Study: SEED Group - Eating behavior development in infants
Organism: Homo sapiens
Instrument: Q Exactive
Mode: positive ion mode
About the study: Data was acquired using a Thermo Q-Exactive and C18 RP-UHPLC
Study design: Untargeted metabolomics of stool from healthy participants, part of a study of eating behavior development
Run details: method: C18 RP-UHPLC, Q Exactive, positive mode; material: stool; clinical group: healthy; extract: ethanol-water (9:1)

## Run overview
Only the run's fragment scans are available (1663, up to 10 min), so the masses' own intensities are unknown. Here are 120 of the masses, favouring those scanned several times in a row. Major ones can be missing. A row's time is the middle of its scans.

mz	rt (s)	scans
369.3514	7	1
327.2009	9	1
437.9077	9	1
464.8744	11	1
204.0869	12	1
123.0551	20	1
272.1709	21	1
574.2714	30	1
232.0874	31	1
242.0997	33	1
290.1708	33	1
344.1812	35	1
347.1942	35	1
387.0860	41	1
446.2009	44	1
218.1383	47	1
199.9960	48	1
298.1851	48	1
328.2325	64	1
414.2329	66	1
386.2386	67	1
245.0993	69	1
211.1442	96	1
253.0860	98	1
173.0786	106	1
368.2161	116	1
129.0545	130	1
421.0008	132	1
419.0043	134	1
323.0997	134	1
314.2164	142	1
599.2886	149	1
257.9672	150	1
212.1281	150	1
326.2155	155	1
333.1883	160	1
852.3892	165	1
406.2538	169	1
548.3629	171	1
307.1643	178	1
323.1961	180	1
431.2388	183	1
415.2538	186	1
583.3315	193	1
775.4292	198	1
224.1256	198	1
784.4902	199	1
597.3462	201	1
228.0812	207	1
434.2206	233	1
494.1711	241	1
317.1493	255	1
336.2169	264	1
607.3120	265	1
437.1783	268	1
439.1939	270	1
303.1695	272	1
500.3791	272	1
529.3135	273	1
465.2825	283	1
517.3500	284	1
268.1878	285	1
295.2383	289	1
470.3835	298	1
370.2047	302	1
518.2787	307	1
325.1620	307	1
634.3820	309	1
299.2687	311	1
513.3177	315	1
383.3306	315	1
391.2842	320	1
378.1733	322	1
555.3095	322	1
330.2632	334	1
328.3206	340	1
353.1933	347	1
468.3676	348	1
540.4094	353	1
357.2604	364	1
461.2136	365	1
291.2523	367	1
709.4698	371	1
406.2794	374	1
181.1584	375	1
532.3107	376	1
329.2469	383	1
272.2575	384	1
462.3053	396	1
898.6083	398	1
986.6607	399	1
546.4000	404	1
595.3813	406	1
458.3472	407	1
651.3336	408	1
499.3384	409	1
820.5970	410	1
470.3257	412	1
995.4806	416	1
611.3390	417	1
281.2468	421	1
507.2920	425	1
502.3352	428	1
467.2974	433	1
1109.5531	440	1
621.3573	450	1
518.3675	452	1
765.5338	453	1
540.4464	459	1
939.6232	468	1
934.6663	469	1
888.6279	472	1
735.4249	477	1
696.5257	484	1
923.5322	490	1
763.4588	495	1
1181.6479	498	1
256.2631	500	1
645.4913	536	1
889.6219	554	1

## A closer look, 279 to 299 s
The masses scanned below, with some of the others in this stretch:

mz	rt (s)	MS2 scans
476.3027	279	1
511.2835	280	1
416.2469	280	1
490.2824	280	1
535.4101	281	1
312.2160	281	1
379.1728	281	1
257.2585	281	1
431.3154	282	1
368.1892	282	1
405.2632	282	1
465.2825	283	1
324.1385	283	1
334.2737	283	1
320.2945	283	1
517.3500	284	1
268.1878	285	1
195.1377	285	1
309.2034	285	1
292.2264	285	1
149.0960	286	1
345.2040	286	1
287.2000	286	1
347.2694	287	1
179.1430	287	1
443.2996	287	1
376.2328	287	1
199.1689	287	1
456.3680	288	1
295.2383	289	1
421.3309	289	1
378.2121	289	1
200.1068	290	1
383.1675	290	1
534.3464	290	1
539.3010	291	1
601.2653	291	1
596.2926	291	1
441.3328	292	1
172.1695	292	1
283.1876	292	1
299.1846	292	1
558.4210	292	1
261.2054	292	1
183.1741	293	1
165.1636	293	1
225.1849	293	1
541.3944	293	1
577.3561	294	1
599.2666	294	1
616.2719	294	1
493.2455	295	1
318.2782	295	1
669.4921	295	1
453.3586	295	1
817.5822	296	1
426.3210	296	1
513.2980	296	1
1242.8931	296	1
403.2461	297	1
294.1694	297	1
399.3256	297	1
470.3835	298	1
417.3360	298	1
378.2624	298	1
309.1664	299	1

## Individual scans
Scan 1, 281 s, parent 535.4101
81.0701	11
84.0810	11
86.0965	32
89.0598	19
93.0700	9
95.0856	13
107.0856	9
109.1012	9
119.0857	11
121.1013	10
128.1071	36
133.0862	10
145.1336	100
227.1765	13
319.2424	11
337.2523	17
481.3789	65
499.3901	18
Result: Ion C31H55N2O5+, likely [M+H]+ of C31H54N2O5; structure open. (p = 0.81). Class: Steroids and steroid derivatives.
Peak formulas, by exact mass:
  81.0701 = C6H9+
  84.0810 = C5H10N+
  86.0965 = C5H12N+
  93.0700 = C7H9+
  95.0856 = C7H11+
  107.0856 = C8H11+
  109.1012 = C8H13+
  119.0857 = C9H11+
  128.1071 = C7H14NO+
  145.1336 = C7H17N2O+
  481.3789 = C31H49N2O2+
  499.3901 = C31H51N2O3+

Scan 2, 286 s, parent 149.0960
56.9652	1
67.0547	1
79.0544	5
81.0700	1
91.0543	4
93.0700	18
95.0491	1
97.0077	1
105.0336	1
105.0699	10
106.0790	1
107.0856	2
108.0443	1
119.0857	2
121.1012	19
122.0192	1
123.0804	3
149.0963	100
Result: Ion C10H13O+, likely [M+H]+ of C10H12O; structure open. (p = 0.71).
Peak formulas, by exact mass:
  67.0547 = C5H7+
  79.0544 = C6H7+
  81.0700 = C6H9+
  91.0543 = C7H7+
  93.0700 = C7H9+
  95.0491 = C6H7O+
  105.0336 = C7H5O+
  105.0699 = C8H9+
  107.0856 = C8H11+
  119.0857 = C9H11+
  123.0804 = C8H11O+
  149.0963 = precursor
Structure candidates for C10H12O [M+H]+, most likely first:
  Mesitaldehyde, Cc1cc(C)c(C=O)c(C)c1 0.09
  Cuminaldehyde, CC(C)c1ccc(C=O)cc1 0.03
  2,4,5-trimethylbenzaldehyde, Cc1cc(C)c(C=O)cc1C 0.03
  not listed 0.85

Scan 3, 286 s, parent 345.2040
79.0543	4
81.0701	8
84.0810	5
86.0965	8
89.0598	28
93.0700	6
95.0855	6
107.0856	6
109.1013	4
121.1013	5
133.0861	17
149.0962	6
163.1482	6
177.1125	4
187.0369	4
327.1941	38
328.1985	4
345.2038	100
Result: Losses from the precursor: H2O to 327.1941. Low-mass fragments fit 163.1482 C12H19+, 149.0962 C10H13O+, 109.1013 C8H13+, 107.0856 C8H11+, 95.0855 C7H11+, 93.0700 C7H9+, 89.0598 C4H9O2+, 86.0965 C5H12N+, 84.0810 C5H10N+, 81.0701 C6H9+, 79.0543 C6H7+. Possible markers: 89.0598 (polyethylene glycol unit), 86.0965 (leucine or isoleucine immonium).

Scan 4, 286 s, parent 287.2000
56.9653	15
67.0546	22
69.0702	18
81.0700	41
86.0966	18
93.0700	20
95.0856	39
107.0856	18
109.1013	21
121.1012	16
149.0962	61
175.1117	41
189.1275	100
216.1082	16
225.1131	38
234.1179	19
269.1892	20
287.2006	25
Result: Formula only (level 4): ion C19H27O2+; adduct uncertain.
Peak formulas, by exact mass:
  67.0546 = C5H7+
  69.0702 = C5H9+
  81.0700 = C6H9+
  93.0700 = C7H9+
  95.0856 = C7H11+
  107.0856 = C8H11+
  109.1013 = C8H13+
  149.0962 = C10H13O+
  175.1117 = C12H15O+
  189.1275 = C13H17O+
  269.1892 = C19H25O+
  287.2006 = precursor

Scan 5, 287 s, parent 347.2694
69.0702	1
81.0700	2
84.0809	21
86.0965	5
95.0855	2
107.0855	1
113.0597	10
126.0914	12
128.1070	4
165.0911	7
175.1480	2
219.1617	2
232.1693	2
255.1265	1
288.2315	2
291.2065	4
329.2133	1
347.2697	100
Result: Tentative composition C21H35N2O2+. This ion alone may not settle the call. (p = 0.52).
Peak formulas, by exact mass:
  69.0702 = C5H9+
  81.0700 = C6H9+
  84.0809 = C5H10N+
  86.0965 = C5H12N+
  95.0855 = C7H11+
  107.0855 = C8H11+
  113.0597 = C6H9O2+
  126.0914 = C7H12NO+
  128.1070 = C7H14NO+
  165.0911 = C10H13O2+
  175.1480 = C13H19+
  232.1693 = C15H22NO+
  288.2315 = C19H30NO+
  291.2065 = C17H27N2O2+
  347.2697 = precursor

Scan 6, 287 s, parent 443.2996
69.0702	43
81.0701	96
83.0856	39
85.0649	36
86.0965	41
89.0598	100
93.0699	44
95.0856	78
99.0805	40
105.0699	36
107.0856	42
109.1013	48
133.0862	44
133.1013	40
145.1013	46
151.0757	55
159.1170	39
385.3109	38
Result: Low-mass fragments fit 159.1170 C12H15+, 151.0757 C9H11O2+, 145.1013 C11H13+, 109.1013 C8H13+, 107.0856 C8H11+, 105.0699 C8H9+, 99.0805 C6H11O+, 95.0856 C7H11+, 93.0699 C7H9+, 89.0598 C4H9O2+, 86.0965 C5H12N+, 85.0649 C5H9O+, 83.0856 C6H11+, 81.0701 C6H9+, 69.0702 C5H9+. Possible markers: 89.0598 (polyethylene glycol unit), 86.0965 (leucine or isoleucine immonium).

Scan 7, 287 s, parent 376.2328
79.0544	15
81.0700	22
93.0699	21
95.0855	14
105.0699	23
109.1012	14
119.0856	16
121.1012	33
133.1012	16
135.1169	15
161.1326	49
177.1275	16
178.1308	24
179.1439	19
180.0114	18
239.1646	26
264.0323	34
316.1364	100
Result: Tentative composition C18H34NO7+. (p = 0.78).
Peak formulas, by exact mass:
  79.0544 = C6H7+
  81.0700 = C6H9+
  93.0699 = C7H9+
  95.0855 = C7H11+
  105.0699 = C8H9+
  109.1012 = C8H13+
  119.0856 = C9H11+
  135.1169 = C10H15+
  161.1326 = C12H17+
  177.1275 = C12H17O+
  179.1439 = C12H19O+
  239.1646 = C14H23O3+

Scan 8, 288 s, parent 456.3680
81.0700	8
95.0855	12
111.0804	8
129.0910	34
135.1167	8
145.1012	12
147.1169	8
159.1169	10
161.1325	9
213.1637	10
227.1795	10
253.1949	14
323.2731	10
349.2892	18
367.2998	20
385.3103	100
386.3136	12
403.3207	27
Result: [M+NH4]+ of C26H46O5; a weak lead is CC(O)C(O)CCC(C)C1CCC2C3C(O)CC4CC(O)CCC4(C)C3CC(O)C12C or something close to it. (p = 0.52). Class: Steroids and steroid derivatives.
Peak formulas, by exact mass:
  81.0700 = C6H9+
  95.0855 = C7H11+
  111.0804 = C7H11O+
  129.0910 = C7H13O2+
  135.1167 = C10H15+
  145.1012 = C11H13+
  147.1169 = C11H15+
  159.1169 = C12H15+
  161.1325 = C12H17+
  213.1637 = C16H21+
  227.1795 = C17H23+
  323.2731 = C24H35+
  367.2998 = C26H39O+
  385.3103 = C26H41O2+
  403.3207 = C26H43O3+
Structure candidates for C26H46O5 [M+NH4]+, most likely first:
  CC(O)C(O)CCC(C)C1CCC2C3C(O)CC4CC(O)CCC4(C)C3CC(O)C12C 0.22
  CC(CCC(O)CCO)C1CCC2C3C(O)CC4CC(O)CCC4(C)C3CC(O)C12C 0.13
  not listed 0.65

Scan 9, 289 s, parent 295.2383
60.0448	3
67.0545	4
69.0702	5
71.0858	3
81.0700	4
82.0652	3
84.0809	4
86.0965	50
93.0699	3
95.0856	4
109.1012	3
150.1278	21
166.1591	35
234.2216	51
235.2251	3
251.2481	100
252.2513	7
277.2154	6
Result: Tentative composition C17H31N2O2+. (p = 0.53).
Peak formulas, by exact mass:
  69.0702 = C5H9+
  81.0700 = C6H9+
  84.0809 = C5H10N+
  86.0965 = C5H12N+
  150.1278 = C10H16N+
  166.1591 = C11H20N+
  234.2216 = C16H28N+
  251.2481 = C16H31N2+

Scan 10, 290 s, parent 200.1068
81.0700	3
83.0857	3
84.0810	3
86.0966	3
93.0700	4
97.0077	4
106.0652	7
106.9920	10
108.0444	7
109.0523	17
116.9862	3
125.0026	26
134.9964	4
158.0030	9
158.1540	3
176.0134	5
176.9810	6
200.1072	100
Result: Ion C13H14NO+, likely [M+H]+ of C13H13NO; structure open.

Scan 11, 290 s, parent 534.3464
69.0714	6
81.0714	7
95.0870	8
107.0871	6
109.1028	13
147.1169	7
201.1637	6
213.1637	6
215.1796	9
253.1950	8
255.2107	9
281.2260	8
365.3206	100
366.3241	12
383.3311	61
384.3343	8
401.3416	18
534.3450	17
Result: The ion is C27H52NO7S+. A better scan would help confirm this.

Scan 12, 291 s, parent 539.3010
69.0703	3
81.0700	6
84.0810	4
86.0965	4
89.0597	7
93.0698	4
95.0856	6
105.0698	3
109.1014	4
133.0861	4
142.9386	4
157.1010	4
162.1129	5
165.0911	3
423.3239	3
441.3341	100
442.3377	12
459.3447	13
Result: Ion C27H48NaO7S+, likely [M+Na]+ of C27H48O7S; structure open. (p = 0.96). Class: Steroids and steroid derivatives.
Peak formulas, by exact mass:
  81.0700 = C6H9+
  95.0856 = C7H11+
  109.1014 = C8H13+
  157.1010 = C12H13+
  441.3341 = C27H46NaO3+
  459.3447 = C27H48NaO4+

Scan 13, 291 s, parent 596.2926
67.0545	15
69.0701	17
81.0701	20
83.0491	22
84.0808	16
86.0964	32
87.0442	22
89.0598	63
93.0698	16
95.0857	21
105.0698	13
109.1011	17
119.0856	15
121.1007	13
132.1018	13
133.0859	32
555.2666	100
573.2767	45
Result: Low-mass fragments fit 132.1018 C6H14NO2+, 119.0856 C9H11+, 109.1011 C8H13+, 105.0698 C8H9+, 95.0857 C7H11+, 93.0698 C7H9+, 89.0598 C4H9O2+, 87.0442 C4H7O2+, 86.0964 C5H12N+, 84.0808 C5H10N+, 83.0491 C5H7O+, 81.0701 C6H9+, 69.0701 C5H9+, 67.0545 C5H7+. Possible markers: 89.0598 (polyethylene glycol unit), 86.0964 (leucine or isoleucine immonium), 84.0808 (lysine or pipecolate immonium).

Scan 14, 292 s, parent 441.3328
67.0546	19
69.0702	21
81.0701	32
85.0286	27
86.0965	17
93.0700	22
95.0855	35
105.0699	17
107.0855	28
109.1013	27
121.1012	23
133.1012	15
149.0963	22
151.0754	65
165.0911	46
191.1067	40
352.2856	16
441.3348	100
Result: Ranked ion formulas (unconfirmed): C24H45N2O5+, score 0.53. If C24H45N2O5+: fragment formulas: 352.2856 C21H38NO3+, 191.1067 C12H15O2+, 165.0911 C10H13O2+, 151.0754 C9H11O2+, 149.0963 C10H13O+, 109.1013 C8H13+, 107.0855 C8H11+, 105.0699 C8H9+, 95.0855 C7H11+, 93.0700 C7H9+, 86.0965 C5H12N+, 85.0286 C4H5O2+, 81.0701 C6H9+, 69.0702 C5H9+, 67.0546 C5H7+.

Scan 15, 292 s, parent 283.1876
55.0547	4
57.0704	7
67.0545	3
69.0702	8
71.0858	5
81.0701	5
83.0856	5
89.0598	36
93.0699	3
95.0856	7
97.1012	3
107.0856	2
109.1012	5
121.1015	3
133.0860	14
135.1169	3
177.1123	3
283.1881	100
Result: Ion C14H28NaO4+, likely [M+Na]+ of C14H28O4; structure open. (p = 0.77).
Peak formulas, by exact mass:
  55.0547 = C4H7+
  57.0704 = C4H9+
  67.0545 = C5H7+
  69.0702 = C5H9+
  71.0858 = C5H11+
  81.0701 = C6H9+
  83.0856 = C6H11+
  93.0699 = C7H9+
  95.0856 = C7H11+
  97.1012 = C7H13+
  107.0856 = C8H11+
  109.1012 = C8H13+
  135.1169 = C10H15+
  283.1881 = precursor

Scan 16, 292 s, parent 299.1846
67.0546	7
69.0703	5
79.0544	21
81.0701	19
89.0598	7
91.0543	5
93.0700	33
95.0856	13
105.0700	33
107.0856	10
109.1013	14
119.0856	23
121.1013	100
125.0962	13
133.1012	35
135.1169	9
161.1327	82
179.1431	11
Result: Ion C16H27O5+, likely [M+H]+ of C16H26O5; structure open. (p = 0.75).
Peak formulas, by exact mass:
  67.0546 = C5H7+
  69.0703 = C5H9+
  79.0544 = C6H7+
  81.0701 = C6H9+
  89.0598 = C4H9O2+
  91.0543 = C7H7+
  93.0700 = C7H9+
  95.0856 = C7H11+
  105.0700 = C8H9+
  107.0856 = C8H11+
  109.1013 = C8H13+
  119.0856 = C9H11+
  125.0962 = C8H13O+
  135.1169 = C10H15+
  161.1327 = C12H17+
  179.1431 = C12H19O+

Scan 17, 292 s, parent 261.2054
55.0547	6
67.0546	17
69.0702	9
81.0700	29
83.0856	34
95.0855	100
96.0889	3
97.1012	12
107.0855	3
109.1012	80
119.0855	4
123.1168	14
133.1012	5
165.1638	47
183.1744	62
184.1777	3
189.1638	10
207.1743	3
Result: Elutes with scan 15, and the two masses fit one molecule, C14H28O4, as [M+Na]+ there and [M+H]+ here. So this ion is probably C14H29O4+.
Peak formulas, by exact mass:
  55.0547 = C4H7+
  67.0546 = C5H7+
  69.0702 = C5H9+
  81.0700 = C6H9+
  83.0856 = C6H11+
  95.0855 = C7H11+
  97.1012 = C7H13+
  109.1012 = C8H13+
  123.1168 = C9H15+
  165.1638 = C12H21+
  183.1744 = C12H23O+
  189.1638 = C14H21+
Structure candidates for C14H28O4 [M+H]+, most likely first:
  3,11-dihydroxy-6,8-dimethyldodecanoic acid, CC(O)CCC(C)CC(C)CCC(O)CC(=O)O 0.17
  3,14-dihydroxymyristic acid, O=C(O)CC(O)CCCCCCCCCCCO 0.07
  CCCCCCCCCC(O)CC(O)CC(=O)O (in silico) 0.06
  Ipurolic acid, CCCC(O)CCCCCCCC(O)CC(=O)O 0.04
  3,5-dihydroxy-6,8,8-trimethylundecanoic acid, CCCC(C)(C)CC(C)C(O)CC(O)CC(=O)O 0.03
  not listed 0.63

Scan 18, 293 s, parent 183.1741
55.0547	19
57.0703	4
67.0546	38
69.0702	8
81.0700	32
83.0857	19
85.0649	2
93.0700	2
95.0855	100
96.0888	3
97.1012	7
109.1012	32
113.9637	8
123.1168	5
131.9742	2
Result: The ion is C12H23O+. (p = 1.00).
Peak formulas, by exact mass:
  55.0547 = C4H7+
  67.0546 = C5H7+
  69.0702 = C5H9+
  81.0700 = C6H9+
  83.0857 = C6H11+
  95.0855 = C7H11+
  97.1012 = C7H13+
  109.1012 = C8H13+
  123.1168 = C9H15+

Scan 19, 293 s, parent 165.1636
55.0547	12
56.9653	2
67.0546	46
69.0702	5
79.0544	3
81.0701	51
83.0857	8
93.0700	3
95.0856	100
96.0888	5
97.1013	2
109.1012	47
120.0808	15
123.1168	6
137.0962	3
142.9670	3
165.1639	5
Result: Losses from the precursor: C4H8 to 109.1012. Ranked ion formulas (unconfirmed): C12H21+, score 0.88. If C12H21+: fragments: 123.1168 C9H15+, 109.1012 C8H13+, 95.0856 C7H11+, 83.0857 C6H11+, 81.0701 C6H9+, 69.0702 C5H9+, 67.0546 C5H7+, 55.0547 C4H7+.

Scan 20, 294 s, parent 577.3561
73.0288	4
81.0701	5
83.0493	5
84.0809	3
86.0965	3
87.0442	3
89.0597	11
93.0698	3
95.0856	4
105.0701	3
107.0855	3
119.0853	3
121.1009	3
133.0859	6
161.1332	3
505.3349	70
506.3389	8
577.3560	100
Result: Low-mass fragments fit 95.0856 C7H11+, 89.0597 C4H9O2+, 83.0493 C5H7O+, 81.0701 C6H9+, 73.0288 C3H5O2+. Possible markers: 89.0597 (polyethylene glycol unit).

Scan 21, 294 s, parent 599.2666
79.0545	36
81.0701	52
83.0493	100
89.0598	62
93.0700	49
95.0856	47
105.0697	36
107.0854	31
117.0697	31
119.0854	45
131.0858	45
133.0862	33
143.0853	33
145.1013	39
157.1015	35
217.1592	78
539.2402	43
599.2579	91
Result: Low-mass fragments fit 157.1015 C12H13+, 145.1013 C11H13+, 143.0853 C11H11+, 131.0858 C10H11+, 119.0854 C9H11+, 117.0697 C9H9+, 107.0854 C8H11+, 105.0697 C8H9+, 95.0856 C7H11+, 93.0700 C7H9+, 89.0598 C4H9O2+, 83.0493 C5H7O+, 81.0701 C6H9+, 79.0545 C6H7+. Possible markers: 89.0598 (polyethylene glycol unit).

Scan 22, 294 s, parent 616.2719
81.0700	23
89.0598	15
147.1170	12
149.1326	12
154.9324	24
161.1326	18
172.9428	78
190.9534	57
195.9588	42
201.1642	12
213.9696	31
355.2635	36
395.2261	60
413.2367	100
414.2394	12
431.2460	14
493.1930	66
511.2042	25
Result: Low-mass fragments fit 161.1326 C12H17+, 149.1326 C11H17+, 147.1170 C11H15+, 89.0598 C4H9O2+, 81.0700 C6H9+. Possible markers: 89.0598 (polyethylene glycol unit).

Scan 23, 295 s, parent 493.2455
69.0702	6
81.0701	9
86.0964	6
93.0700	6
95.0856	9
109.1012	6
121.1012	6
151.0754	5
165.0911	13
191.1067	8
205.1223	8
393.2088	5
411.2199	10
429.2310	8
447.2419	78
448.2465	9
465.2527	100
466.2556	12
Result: Losses from the precursor: CH2O2 to 447.2419. Low-mass fragments fit 109.1012 C8H13+, 95.0856 C7H11+, 93.0700 C7H9+, 86.0964 C5H12N+, 81.0701 C6H9+, 69.0702 C5H9+.

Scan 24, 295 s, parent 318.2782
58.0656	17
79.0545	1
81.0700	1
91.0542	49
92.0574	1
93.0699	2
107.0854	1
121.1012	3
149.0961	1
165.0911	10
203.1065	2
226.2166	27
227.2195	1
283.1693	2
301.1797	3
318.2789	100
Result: Ion C21H36NO+, likely [M]+ of C21H36NO; structure open. (p = 0.92). Class: Benzene and substituted derivatives.
Peak formulas, by exact mass:
  58.0656 = C3H8N+
  91.0542 = C7H7+
  226.2166 = C14H28NO+
  318.2789 = precursor
Structure candidates for C21H36NO [M]+, most likely first:
  CC(=O)CCCCCCCCCC[N+](C)(C)Cc1ccccc1 (in silico) 0.23
  not listed 0.77

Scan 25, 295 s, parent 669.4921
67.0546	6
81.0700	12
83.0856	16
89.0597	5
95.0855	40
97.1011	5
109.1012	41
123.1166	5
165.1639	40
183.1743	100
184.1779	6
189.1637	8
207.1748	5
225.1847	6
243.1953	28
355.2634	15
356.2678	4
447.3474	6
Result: Ranked ion formulas (unconfirmed): C38H69O9+, score 0.76. If right, neutral C38H68O9, [M+H]+. If C38H69O9+: peaks explained: 447.3474 C28H47O4+, 355.2634 C24H35O2+, 243.1953 C14H27O3+, 225.1847 C14H25O2+, 207.1748 C14H23O+, 189.1637 C14H21+, 183.1743 C12H23O+, 165.1639 C12H21+, 123.1166 C9H15+, 109.1012 C8H13+, 97.1011 C7H13+, 95.0855 C7H11+, 83.0856 C6H11+, 81.0700 C6H9+, 67.0546 C5H7+.

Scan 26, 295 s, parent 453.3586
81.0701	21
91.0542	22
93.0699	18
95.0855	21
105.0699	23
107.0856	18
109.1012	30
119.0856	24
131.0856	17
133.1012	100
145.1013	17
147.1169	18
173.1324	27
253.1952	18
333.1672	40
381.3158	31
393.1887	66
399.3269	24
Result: [M+H]+ of C27H48O5; a weak lead is 5beta-cholestane-3alpha,7alpha,12alpha,24,26-pentol, CC(CO)C(O)CCC(C)C1CCC2C3C(O)CC4CC(O)CCC4(C)C3CC(O)C12C or something close to it. (p = 0.70).
Peak formulas, by exact mass:
  81.0701 = C6H9+
  91.0542 = C7H7+
  93.0699 = C7H9+
  95.0855 = C7H11+
  105.0699 = C8H9+
  107.0856 = C8H11+
  109.1012 = C8H13+
  119.0856 = C9H11+
  131.0856 = C10H11+
  145.1013 = C11H13+
  147.1169 = C11H15+
  173.1324 = C13H17+
  381.3158 = C27H41O+
  399.3269 = C27H43O2+

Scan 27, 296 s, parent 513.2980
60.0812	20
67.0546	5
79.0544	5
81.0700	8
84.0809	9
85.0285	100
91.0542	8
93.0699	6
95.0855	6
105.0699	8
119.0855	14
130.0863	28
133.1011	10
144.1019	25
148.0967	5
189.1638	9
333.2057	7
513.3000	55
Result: Low-mass fragments fit 144.1019 C7H14NO2+, 130.0863 C6H12NO2+, 119.0855 C9H11+, 105.0699 C8H9+, 95.0855 C7H11+, 93.0699 C7H9+, 91.0542 C7H7+, 85.0285 C4H5O2+, 84.0809 C5H10N+, 81.0700 C6H9+, 79.0544 C6H7+, 67.0546 C5H7+, 60.0812 C3H10N+. Possible markers: 85.0285 (the acylcarnitine marker). Ranked ion formulas (unconfirmed): C26H45N2O6S+, score 0.32.

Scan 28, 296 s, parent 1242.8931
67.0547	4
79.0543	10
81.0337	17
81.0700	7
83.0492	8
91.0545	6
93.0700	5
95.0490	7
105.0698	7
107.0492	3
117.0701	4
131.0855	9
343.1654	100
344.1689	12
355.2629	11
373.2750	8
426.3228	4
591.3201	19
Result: Low-mass fragments fit 131.0855 C10H11+, 105.0698 C8H9+, 95.0490 C6H7O+, 91.0545 C7H7+, 83.0492 C5H7O+, 81.0700 C6H9+, 81.0337 C5H5O+, 79.0543 C6H7+.

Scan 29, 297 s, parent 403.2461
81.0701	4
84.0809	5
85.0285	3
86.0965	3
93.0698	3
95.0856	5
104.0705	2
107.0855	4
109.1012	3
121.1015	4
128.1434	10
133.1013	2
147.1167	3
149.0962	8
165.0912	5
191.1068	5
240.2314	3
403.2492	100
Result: Low-mass fragments fit 149.0962 C10H13O+, 147.1167 C11H15+, 128.1434 C8H18N+, 109.1012 C8H13+, 107.0855 C8H11+, 104.0705 C4H10NO2+, 95.0856 C7H11+, 93.0698 C7H9+, 86.0965 C5H12N+, 85.0285 C4H5O2+, 84.0809 C5H10N+, 81.0701 C6H9+. Possible markers: 86.0965 (leucine or isoleucine immonium), 84.0809 (lysine or pipecolate immonium).

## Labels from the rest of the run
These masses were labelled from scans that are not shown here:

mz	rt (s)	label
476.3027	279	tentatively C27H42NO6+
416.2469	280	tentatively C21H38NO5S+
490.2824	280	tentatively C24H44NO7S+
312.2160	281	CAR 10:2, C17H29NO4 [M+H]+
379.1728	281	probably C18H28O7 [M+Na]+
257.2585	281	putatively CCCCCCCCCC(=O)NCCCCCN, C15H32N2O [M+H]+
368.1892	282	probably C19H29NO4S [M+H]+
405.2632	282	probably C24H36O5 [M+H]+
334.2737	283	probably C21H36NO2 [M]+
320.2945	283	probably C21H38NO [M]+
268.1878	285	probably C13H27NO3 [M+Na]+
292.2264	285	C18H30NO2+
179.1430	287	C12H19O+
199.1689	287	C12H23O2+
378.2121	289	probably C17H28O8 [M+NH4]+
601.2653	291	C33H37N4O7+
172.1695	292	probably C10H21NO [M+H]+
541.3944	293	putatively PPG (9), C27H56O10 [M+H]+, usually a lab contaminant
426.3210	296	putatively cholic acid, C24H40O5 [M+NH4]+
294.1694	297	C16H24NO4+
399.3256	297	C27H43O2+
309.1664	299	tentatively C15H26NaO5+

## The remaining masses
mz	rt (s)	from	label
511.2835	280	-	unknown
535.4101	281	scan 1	probably C31H54N2O5 [M+H]+
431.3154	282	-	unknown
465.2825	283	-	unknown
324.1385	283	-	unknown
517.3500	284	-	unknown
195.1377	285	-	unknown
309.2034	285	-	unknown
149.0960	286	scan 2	probably C10H12O [M+H]+
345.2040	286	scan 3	unknown
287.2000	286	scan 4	C19H27O2+
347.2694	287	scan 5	tentatively C21H35N2O2+
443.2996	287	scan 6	unknown
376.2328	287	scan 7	tentatively C18H34NO7+
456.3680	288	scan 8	tentatively CC(O)C(O)CCC(C)C1CCC2C3C(O)CC4CC(O)CCC4(C)C3CC(O)C12C or an isomer, C26H46O5 [M+NH4]+
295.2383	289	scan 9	tentatively C17H31N2O2+
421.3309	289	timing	probably [M+H-H2O]+ of the molecule that gives 456.3680 (C26H46O5)
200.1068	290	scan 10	probably C13H13NO [M+H]+
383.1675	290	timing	probably [M+Na]+ of the molecule that gives 378.2121 (C17H28O8)
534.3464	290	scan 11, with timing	probably [M+NH4]+ of the molecule that gives 539.3010 (C27H48O7S)
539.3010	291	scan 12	probably C27H48O7S [M+Na]+
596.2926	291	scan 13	unknown
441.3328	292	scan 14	unknown
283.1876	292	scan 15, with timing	probably [M+Na]+ of the molecule that gives 261.2054 (C14H28O4)
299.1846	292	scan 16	probably C16H26O5 [M+H]+
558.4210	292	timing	probably [M+NH4]+ of the molecule that gives 541.3944 (putatively PPG (9)), usually a lab contaminant
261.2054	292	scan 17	probably C14H28O4 [M+H]+
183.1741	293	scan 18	C12H23O+
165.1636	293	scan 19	unknown
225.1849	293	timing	probably [M+H-2H2O]+ of the molecule that gives 261.2054 (C14H28O4)
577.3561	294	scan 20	unknown
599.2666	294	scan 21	unknown
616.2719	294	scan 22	unknown
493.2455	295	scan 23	unknown
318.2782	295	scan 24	probably C21H36NO [M]+
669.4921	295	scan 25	unknown
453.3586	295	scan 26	tentatively 5beta-cholestane-3alpha,7alpha,12alpha,24,26-pentol or an isomer, C27H48O5 [M+H]+
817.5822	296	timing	probably [2M+H]+ of the molecule that gives 426.3210 (putatively cholic acid)
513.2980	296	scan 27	unknown
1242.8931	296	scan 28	unknown
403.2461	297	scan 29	unknown
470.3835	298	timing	probably [M+NH4]+ of the molecule that gives 453.3586 (C27H48O5)
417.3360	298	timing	probably [M+H-2H2O]+ of the molecule that gives 453.3586 (C27H48O5)
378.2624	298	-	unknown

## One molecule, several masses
- At 288 s, 2 masses probably come from one molecule, tentatively CC(O)C(O)CCC(C)C1CCC2C3C(O)CC4CC(O)CCC4(C)C3CC(O)C12C or an isomer (C26H46O5): 456.3680 [M+NH4]+ and 421.3309 [M+H-H2O]+.
- At 289 s, 2 masses probably come from one molecule, C17H28O8: 378.2121 [M+NH4]+ and 383.1675 [M+Na]+.
- At 291 s, 2 masses probably come from one molecule, C27H48O7S: 539.3010 [M+Na]+ and 534.3464 [M+NH4]+.
- At 292 s, 3 masses probably come from one molecule, C14H28O4: 261.2054 [M+H]+, 283.1876 [M+Na]+ and 225.1849 [M+H-2H2O]+.
- At 293 s, 2 masses probably come from one molecule, putatively PPG (9) (C27H56O10), usually a lab contaminant: 541.3944 [M+H]+ and 558.4210 [M+NH4]+.
- At 295 s, 3 masses probably come from one molecule, tentatively 5beta-cholestane-3alpha,7alpha,12alpha,24,26-pentol or an isomer (C27H48O5): 453.3586 [M+H]+, 470.3835 [M+NH4]+ and 417.3360 [M+H-2H2O]+.
- At 296 s, 2 masses probably come from one molecule, putatively cholic acid (C24H40O5): 426.3210 [M+NH4]+ and 817.5822 [2M+H]+.